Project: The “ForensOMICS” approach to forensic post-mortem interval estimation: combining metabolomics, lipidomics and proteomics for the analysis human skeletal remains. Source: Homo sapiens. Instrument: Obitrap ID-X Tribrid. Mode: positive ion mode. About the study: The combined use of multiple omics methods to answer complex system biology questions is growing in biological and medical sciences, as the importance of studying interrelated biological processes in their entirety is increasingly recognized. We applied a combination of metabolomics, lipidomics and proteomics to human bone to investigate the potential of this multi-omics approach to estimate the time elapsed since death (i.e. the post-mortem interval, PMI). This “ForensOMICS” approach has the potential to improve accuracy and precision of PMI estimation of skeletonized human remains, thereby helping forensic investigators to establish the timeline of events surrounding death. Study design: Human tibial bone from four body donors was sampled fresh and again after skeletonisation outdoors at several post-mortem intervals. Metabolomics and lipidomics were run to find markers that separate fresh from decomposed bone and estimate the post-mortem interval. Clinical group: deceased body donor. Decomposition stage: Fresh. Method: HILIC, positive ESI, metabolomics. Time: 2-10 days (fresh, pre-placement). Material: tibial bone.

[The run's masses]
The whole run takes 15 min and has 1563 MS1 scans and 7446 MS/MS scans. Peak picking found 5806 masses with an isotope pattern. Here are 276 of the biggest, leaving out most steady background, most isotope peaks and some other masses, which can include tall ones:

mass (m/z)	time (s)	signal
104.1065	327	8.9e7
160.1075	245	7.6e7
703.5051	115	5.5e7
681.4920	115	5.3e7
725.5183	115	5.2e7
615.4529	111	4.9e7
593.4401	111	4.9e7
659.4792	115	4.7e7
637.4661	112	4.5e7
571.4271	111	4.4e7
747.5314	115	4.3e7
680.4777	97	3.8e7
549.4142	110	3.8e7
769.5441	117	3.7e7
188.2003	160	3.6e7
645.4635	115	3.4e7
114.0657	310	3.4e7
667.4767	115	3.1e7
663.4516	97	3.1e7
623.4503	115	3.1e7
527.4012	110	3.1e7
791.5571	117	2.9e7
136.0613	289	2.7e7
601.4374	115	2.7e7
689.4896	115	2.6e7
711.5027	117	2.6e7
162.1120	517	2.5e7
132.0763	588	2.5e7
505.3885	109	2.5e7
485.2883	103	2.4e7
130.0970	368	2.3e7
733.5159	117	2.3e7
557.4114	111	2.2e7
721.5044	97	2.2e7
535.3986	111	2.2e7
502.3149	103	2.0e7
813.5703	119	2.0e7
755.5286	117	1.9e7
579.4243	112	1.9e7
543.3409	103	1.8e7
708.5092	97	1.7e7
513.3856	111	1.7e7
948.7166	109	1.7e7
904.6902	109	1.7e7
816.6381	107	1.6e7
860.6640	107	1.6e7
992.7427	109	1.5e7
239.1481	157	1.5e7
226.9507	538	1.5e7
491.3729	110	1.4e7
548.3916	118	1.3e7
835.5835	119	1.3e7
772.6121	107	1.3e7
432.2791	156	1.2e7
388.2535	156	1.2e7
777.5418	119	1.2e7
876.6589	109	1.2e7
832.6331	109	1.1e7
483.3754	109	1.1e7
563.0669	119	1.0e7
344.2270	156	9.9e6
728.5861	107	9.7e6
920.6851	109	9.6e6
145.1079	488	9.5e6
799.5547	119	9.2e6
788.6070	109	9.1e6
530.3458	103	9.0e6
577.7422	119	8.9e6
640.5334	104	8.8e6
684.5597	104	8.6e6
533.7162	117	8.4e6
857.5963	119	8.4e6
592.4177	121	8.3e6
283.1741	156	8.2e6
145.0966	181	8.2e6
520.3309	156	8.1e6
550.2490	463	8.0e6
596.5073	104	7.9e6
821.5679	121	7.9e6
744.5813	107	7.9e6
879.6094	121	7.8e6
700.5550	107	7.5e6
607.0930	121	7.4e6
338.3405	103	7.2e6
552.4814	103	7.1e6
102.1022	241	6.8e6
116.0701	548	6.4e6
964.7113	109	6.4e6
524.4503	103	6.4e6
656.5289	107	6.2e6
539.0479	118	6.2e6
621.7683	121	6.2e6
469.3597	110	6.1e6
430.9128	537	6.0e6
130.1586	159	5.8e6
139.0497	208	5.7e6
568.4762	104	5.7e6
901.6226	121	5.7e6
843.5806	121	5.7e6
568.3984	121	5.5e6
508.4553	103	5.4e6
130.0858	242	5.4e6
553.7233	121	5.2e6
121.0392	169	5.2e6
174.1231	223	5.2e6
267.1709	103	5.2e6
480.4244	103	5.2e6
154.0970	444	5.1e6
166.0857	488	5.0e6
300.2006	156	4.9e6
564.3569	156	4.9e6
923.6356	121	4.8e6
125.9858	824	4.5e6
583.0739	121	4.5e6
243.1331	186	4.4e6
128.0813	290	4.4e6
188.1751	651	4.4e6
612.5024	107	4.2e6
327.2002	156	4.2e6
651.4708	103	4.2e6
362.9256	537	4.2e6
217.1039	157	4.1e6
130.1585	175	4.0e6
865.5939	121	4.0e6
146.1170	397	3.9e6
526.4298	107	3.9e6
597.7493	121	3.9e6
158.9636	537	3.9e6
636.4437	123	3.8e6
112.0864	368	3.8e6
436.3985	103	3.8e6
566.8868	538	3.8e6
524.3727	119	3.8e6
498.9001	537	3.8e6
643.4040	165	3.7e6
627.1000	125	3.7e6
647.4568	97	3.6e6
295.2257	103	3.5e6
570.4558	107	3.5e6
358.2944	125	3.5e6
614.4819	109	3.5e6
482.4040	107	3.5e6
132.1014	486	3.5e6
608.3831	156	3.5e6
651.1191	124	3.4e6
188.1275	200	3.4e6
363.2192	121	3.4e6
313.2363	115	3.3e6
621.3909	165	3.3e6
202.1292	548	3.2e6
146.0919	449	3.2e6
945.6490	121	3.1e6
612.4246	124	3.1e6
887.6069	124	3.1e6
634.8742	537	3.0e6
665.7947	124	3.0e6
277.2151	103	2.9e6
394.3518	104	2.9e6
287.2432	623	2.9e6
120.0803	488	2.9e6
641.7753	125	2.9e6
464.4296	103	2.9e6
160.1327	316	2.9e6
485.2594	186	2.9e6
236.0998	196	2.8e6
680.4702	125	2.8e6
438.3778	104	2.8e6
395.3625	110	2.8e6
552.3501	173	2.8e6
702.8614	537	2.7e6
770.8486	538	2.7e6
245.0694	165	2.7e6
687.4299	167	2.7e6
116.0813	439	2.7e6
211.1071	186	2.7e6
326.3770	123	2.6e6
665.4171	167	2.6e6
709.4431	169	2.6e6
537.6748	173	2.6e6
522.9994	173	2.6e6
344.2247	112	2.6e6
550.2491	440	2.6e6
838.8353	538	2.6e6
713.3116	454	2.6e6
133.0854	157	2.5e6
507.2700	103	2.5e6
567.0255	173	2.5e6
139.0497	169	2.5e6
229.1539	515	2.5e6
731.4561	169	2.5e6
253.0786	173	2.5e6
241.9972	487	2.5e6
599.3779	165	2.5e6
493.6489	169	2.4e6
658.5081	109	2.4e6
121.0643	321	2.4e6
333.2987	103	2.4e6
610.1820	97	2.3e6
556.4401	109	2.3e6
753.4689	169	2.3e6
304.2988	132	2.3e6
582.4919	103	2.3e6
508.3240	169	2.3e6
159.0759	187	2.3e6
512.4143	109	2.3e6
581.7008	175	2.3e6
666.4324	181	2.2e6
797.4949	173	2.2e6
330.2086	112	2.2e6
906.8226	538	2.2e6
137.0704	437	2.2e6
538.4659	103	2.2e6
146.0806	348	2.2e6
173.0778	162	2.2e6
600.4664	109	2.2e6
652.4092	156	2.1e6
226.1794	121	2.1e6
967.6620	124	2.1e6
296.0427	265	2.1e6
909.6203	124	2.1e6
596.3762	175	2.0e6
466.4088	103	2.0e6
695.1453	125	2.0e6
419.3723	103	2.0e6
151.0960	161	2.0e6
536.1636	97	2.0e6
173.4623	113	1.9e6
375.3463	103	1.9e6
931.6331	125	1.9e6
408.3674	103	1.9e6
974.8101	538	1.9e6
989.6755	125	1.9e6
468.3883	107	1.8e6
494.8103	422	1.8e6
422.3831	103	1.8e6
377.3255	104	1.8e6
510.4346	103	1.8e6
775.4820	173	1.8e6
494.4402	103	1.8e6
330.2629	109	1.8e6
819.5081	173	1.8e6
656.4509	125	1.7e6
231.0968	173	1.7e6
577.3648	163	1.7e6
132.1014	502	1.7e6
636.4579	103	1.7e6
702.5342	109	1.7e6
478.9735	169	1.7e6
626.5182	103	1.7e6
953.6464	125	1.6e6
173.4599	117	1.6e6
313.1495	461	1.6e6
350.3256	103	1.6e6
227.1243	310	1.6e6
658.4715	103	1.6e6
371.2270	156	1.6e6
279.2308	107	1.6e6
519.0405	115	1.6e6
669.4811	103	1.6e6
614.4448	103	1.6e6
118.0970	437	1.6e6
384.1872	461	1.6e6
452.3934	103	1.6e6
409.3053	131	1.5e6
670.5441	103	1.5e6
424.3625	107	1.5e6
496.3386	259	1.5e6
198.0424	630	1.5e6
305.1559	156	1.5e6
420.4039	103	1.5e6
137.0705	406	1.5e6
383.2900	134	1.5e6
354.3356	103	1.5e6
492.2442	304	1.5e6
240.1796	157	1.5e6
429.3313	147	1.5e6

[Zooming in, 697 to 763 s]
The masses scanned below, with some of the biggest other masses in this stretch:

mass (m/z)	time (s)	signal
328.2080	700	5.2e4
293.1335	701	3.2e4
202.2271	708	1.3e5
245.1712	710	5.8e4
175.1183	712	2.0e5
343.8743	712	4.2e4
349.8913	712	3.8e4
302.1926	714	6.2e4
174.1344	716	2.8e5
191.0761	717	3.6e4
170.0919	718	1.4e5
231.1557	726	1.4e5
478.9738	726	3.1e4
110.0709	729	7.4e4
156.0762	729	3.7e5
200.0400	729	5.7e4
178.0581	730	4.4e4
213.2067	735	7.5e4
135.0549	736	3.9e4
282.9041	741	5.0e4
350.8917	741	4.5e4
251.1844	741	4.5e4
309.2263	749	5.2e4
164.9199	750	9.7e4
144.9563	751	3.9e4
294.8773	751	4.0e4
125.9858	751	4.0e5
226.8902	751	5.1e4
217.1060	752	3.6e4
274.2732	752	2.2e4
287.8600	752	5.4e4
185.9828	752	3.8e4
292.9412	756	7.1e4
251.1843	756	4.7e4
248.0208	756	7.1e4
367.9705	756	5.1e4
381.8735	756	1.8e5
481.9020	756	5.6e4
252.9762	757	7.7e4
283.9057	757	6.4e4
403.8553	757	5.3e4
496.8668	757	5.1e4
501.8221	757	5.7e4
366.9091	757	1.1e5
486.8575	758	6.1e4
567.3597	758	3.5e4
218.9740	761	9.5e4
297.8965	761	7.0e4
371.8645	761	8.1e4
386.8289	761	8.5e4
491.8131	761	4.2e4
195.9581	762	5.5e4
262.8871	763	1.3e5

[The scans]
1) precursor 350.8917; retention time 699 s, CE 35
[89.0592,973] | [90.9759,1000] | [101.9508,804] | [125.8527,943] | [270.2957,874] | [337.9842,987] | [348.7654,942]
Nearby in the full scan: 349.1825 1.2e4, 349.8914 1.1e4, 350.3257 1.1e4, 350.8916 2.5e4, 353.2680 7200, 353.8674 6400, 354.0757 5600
Reads as inorganic or metal-containing ion. Confidence 0.65.

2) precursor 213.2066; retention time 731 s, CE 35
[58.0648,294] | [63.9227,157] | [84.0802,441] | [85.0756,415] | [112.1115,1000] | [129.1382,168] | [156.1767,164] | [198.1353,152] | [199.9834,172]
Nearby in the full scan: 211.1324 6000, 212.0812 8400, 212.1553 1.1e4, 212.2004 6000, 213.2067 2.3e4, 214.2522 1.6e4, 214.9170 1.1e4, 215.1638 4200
Composition C11H25N4+; not identified further. Confidence 0.99.
Assigned peaks: 129.1382 C7H17N2+; 112.1115 C7H14N+; 85.0756 C4H9N2+; 84.0802 C5H10N+; 58.0648 C3H8N+

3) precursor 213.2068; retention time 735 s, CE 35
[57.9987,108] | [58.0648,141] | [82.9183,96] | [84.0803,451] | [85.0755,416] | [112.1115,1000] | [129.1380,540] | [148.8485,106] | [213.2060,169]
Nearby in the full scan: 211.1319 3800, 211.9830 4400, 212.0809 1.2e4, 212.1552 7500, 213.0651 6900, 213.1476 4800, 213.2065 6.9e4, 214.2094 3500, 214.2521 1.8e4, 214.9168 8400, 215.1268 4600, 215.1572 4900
Composition C11H25N4+; not identified further. Confidence 0.99.
Assigned peaks: 213.2060 precursor; 129.1380 C7H17N2+; 112.1115 C7H14N+; 85.0755 C4H9N2+; 84.0803 C5H10N+; 58.0648 C3H8N+

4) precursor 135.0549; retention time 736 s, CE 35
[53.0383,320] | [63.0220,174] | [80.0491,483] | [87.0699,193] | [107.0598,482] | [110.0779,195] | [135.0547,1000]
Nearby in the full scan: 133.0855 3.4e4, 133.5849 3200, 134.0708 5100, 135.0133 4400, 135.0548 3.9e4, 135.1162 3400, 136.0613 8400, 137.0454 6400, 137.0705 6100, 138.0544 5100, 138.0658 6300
Composition C7H7N2O+; not identified further. Confidence 1.00.
Assigned peaks: 135.0547 precursor; 107.0598 C6H7N2+; 80.0491 C5H6N+; 63.0220 C5H3+; 53.0383 C4H5+

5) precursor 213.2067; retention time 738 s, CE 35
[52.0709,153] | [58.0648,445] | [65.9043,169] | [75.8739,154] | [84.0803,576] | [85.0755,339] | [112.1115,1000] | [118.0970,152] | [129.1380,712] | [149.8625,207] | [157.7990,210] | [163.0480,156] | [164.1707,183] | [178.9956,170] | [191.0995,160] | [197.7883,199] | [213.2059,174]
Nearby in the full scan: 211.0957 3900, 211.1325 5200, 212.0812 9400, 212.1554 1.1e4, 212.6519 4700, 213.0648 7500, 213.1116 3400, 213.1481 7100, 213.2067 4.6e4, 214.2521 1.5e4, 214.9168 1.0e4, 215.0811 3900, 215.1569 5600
Best ion formula, uncertain: C11H25N4+. Confidence 0.79.
Assigned peaks: 213.2059 precursor; 129.1380 C7H17N2+; 112.1115 C7H14N+; 85.0755 C4H9N2+; 84.0803 C5H10N+; 58.0648 C3H8N+

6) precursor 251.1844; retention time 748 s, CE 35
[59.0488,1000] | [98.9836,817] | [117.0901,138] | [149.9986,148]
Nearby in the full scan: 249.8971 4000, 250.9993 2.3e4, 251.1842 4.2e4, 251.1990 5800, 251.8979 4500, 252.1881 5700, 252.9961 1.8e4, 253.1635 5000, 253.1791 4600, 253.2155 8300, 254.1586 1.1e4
Likely formula C12H26O5 ([M+H]+, ion C12H27O5+). Confidence 0.95. Likely class: Organooxygen compounds.
Assigned peaks: 117.0901 C6H13O2+; 59.0488 C3H7O+
Possible structures for C12H26O5 [M+H]+ (probability): Tetrapropylene glycol, CC(O)COC(C)COC(C)COC(C)CO (46%); 3-[3-[3-(3-hydroxypropoxy)propoxy]propoxy]propan-1-ol, OCCCOCCCOCCCOCCCO (10%); CC(O)COCC(C)OC(C)COCC(C)O (6%); CC(O)COC(C)COCC(C)OCC(C)O (6%); 1-[2-[2-(2-hydroxypropoxy)propoxy]propoxy]propan-2-ol, CC(O)COCC(C)OCC(C)OCC(C)O (6%); not listed (26%)

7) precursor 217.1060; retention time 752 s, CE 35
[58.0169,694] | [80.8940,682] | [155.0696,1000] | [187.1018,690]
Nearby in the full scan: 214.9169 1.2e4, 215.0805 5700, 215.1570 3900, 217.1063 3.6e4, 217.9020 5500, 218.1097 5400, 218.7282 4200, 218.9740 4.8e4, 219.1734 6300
Best ion formula, uncertain: C10H17O5+. This scan alone may not settle the call. Much of the strong signal is not assigned to this ion.

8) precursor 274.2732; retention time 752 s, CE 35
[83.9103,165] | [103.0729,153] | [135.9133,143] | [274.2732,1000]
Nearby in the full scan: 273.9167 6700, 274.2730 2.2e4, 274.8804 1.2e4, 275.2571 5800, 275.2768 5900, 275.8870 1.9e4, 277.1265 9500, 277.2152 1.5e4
Best ion formula, uncertain: C16H36NO2+. This scan alone may not settle the call.

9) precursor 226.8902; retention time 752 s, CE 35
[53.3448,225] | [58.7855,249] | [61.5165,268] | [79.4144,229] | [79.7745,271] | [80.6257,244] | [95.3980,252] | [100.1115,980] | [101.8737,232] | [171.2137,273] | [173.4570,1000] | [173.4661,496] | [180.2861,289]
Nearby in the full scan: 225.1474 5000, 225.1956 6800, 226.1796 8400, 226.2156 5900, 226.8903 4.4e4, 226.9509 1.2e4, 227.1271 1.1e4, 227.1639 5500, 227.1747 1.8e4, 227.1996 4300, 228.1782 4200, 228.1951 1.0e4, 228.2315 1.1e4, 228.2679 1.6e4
Reads as inorganic or metal-containing ion. This scan alone may not settle the call. Confidence 0.78. The spectrum may be mixed.

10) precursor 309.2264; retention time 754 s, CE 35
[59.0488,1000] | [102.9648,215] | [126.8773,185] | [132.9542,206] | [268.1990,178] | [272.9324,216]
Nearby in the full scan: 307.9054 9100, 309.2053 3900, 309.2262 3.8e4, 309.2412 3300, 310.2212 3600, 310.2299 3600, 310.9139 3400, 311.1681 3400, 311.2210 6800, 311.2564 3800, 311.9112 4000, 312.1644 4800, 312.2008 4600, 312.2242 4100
[M+H]+ of C15H32O6; best candidate, uncertain: PPG (5), CC(O)COC(C)COC(C)COC(C)COC(C)CO. This scan alone may not settle the call. Confidence 0.51.
Assigned peaks: 59.0488 C3H7O+
Possible structures for C15H32O6 [M+H]+ (probability): PPG (5), CC(O)COC(C)COC(C)COC(C)COC(C)CO (51%); not listed (49%)

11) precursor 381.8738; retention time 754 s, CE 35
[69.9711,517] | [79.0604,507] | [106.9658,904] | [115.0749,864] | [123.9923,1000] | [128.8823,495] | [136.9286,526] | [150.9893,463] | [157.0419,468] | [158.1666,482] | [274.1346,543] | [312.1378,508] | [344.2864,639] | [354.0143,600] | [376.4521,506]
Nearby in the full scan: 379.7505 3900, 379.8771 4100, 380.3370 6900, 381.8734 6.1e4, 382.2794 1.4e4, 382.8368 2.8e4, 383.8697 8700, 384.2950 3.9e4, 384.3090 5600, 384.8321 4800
Reads as inorganic or metal-containing ion. This scan alone may not settle the call. Confidence 0.78.

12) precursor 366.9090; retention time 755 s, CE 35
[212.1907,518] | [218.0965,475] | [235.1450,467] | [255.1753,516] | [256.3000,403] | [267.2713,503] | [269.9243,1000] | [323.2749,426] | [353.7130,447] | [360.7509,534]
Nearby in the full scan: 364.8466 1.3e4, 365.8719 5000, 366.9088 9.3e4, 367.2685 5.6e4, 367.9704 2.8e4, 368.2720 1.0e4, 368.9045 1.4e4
Reads as inorganic or metal-containing ion. This scan alone may not settle the call. Confidence 0.78.

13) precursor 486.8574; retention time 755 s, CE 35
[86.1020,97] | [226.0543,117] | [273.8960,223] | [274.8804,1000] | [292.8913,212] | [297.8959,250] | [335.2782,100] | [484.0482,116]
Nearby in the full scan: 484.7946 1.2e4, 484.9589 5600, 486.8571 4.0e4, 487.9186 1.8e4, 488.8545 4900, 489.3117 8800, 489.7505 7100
Reads as inorganic or metal-containing ion. Confidence 0.80.

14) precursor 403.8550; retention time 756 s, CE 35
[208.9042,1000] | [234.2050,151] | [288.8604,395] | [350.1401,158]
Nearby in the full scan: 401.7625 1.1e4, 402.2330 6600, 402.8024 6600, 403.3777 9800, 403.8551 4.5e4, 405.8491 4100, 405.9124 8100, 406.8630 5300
Reads as inorganic or metal-containing ion. This scan alone may not settle the call. Confidence 0.78.

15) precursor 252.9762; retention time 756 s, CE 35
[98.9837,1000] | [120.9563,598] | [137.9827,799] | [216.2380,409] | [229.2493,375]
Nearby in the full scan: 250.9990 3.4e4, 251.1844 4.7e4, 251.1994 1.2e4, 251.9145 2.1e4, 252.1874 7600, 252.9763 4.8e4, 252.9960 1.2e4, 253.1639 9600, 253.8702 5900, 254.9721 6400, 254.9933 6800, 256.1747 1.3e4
Reads as inorganic or metal-containing ion. Confidence 0.65.

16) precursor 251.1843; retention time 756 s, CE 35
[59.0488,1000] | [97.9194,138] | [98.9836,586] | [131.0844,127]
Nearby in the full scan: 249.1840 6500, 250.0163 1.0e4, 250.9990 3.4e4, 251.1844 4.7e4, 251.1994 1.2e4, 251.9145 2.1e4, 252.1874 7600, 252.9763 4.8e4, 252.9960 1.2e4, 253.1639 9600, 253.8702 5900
[M+H]+ of C12H26O5; best candidate, uncertain: Tetrapropylene glycol, CC(O)COC(C)COC(C)COC(C)CO. This scan alone may not settle the call. Confidence 0.50.
Assigned peaks: 131.0844 C10H11+; 59.0488 C3H7O+
Possible structures for C12H26O5 [M+H]+ (probability): Tetrapropylene glycol, CC(O)COC(C)COC(C)COC(C)CO (50%); CC(O)COC(C)COCC(C)OCC(C)O (7%); not listed (43%)

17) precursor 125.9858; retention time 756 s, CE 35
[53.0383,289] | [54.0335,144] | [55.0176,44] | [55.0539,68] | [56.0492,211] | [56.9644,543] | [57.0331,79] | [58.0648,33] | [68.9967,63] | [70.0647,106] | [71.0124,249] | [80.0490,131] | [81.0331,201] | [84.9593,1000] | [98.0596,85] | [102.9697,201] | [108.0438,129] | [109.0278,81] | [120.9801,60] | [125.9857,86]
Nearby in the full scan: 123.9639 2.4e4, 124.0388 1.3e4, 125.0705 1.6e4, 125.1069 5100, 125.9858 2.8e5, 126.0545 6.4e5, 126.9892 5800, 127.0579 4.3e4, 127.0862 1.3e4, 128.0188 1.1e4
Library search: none. No formula scored well. The spectrum may be mixed.

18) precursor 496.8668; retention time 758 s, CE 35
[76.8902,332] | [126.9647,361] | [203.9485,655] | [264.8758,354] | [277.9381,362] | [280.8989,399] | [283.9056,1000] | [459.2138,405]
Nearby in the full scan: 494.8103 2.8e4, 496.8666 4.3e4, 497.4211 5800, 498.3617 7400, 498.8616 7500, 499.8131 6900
Reads as inorganic or metal-containing ion. Confidence 0.65.

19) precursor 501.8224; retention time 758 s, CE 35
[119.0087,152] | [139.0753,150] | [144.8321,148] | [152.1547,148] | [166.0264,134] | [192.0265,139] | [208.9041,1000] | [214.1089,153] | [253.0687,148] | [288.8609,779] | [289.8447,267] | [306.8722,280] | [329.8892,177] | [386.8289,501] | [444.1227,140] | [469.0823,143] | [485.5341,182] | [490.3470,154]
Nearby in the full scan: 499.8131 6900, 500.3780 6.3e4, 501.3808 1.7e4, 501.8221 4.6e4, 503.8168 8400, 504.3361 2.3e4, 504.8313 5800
Reads as inorganic or metal-containing ion. Confidence 0.80.

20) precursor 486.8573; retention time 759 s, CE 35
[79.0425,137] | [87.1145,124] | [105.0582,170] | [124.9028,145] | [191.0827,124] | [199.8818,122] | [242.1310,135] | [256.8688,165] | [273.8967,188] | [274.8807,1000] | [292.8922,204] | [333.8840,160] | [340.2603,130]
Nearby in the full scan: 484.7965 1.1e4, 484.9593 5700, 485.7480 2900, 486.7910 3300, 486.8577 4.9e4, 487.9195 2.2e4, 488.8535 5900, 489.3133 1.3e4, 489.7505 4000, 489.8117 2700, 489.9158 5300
Reads as inorganic or metal-containing ion. Confidence 0.80.

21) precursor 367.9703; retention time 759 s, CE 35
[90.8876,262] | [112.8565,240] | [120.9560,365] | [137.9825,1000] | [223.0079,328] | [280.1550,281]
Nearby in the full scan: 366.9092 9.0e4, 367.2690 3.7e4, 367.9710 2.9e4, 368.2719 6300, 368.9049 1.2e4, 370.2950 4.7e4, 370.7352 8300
Reads as inorganic or metal-containing ion. Confidence 0.65.

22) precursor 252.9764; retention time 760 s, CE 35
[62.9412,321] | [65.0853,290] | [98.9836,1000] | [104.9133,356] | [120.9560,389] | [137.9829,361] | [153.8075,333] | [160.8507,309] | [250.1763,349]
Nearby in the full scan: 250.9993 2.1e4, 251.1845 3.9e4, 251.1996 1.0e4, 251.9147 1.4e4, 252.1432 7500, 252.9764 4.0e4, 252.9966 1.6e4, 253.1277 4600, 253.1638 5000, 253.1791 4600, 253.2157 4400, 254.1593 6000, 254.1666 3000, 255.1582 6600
Reads as inorganic or metal-containing ion. Confidence 0.65.

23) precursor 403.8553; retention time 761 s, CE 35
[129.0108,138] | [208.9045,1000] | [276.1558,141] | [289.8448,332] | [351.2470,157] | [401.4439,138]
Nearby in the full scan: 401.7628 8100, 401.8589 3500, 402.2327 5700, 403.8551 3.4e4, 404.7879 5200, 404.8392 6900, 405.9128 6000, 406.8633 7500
Reads as inorganic or metal-containing ion. This scan alone may not settle the call. Confidence 0.78.

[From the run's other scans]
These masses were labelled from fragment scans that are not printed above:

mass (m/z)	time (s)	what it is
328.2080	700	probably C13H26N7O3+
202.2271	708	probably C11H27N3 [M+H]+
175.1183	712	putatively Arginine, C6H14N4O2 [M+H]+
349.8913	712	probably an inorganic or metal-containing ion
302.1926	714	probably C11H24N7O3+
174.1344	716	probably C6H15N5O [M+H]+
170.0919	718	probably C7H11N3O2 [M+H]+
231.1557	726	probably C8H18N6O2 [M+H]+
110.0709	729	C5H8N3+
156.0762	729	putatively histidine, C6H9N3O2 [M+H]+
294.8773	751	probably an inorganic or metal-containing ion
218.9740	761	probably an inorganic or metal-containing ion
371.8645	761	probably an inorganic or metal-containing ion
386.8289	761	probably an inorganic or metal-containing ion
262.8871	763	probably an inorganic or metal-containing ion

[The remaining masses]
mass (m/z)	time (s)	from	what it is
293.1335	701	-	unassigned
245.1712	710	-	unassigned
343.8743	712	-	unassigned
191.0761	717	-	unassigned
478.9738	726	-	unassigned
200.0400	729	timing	probably [M+2Na-H]+ of the molecule that gives 156.0762 (putatively histidine)
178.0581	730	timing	probably [M+Na]+ of the molecule that gives 156.0762 (putatively histidine)
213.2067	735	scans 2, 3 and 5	C11H25N4+
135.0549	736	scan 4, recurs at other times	C7H7N2O+ (perhaps background, or a peak's tail)
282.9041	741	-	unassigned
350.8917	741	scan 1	probably an inorganic or metal-containing ion
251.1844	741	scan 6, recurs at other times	probably C12H26O5 [M+H]+ (perhaps background, or a peak's tail)
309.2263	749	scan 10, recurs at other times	tentatively PPG (5), C15H32O6 [M+H]+, usually a lab contaminant (perhaps background, or a peak's tail)
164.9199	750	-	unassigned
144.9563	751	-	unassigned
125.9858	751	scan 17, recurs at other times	unassigned (perhaps background, or a peak's tail)
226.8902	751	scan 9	probably an inorganic or metal-containing ion
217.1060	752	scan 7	tentatively C10H17O5+ (the spectrum may be mixed)
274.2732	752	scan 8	tentatively C16H36NO2+
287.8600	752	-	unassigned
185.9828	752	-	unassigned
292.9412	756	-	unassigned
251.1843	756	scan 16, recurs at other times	tentatively Tetrapropylene glycol, C12H26O5 [M+H]+, usually a lab contaminant (perhaps background, or a peak's tail)
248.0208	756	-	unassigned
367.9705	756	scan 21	probably an inorganic or metal-containing ion
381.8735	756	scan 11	probably an inorganic or metal-containing ion
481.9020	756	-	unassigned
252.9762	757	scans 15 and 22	probably an inorganic or metal-containing ion
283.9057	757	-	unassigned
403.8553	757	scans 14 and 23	probably an inorganic or metal-containing ion
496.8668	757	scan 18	probably an inorganic or metal-containing ion
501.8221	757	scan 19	probably an inorganic or metal-containing ion
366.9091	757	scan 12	probably an inorganic or metal-containing ion
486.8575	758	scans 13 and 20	probably an inorganic or metal-containing ion
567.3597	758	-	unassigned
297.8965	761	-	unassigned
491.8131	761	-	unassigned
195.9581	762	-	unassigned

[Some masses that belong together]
- At 729 s, 3 masses probably come from one molecule, putatively histidine (C6H9N3O2): 156.0762 [M+H]+, 178.0581 [M+Na]+ and 200.0400 [M+2Na-H]+.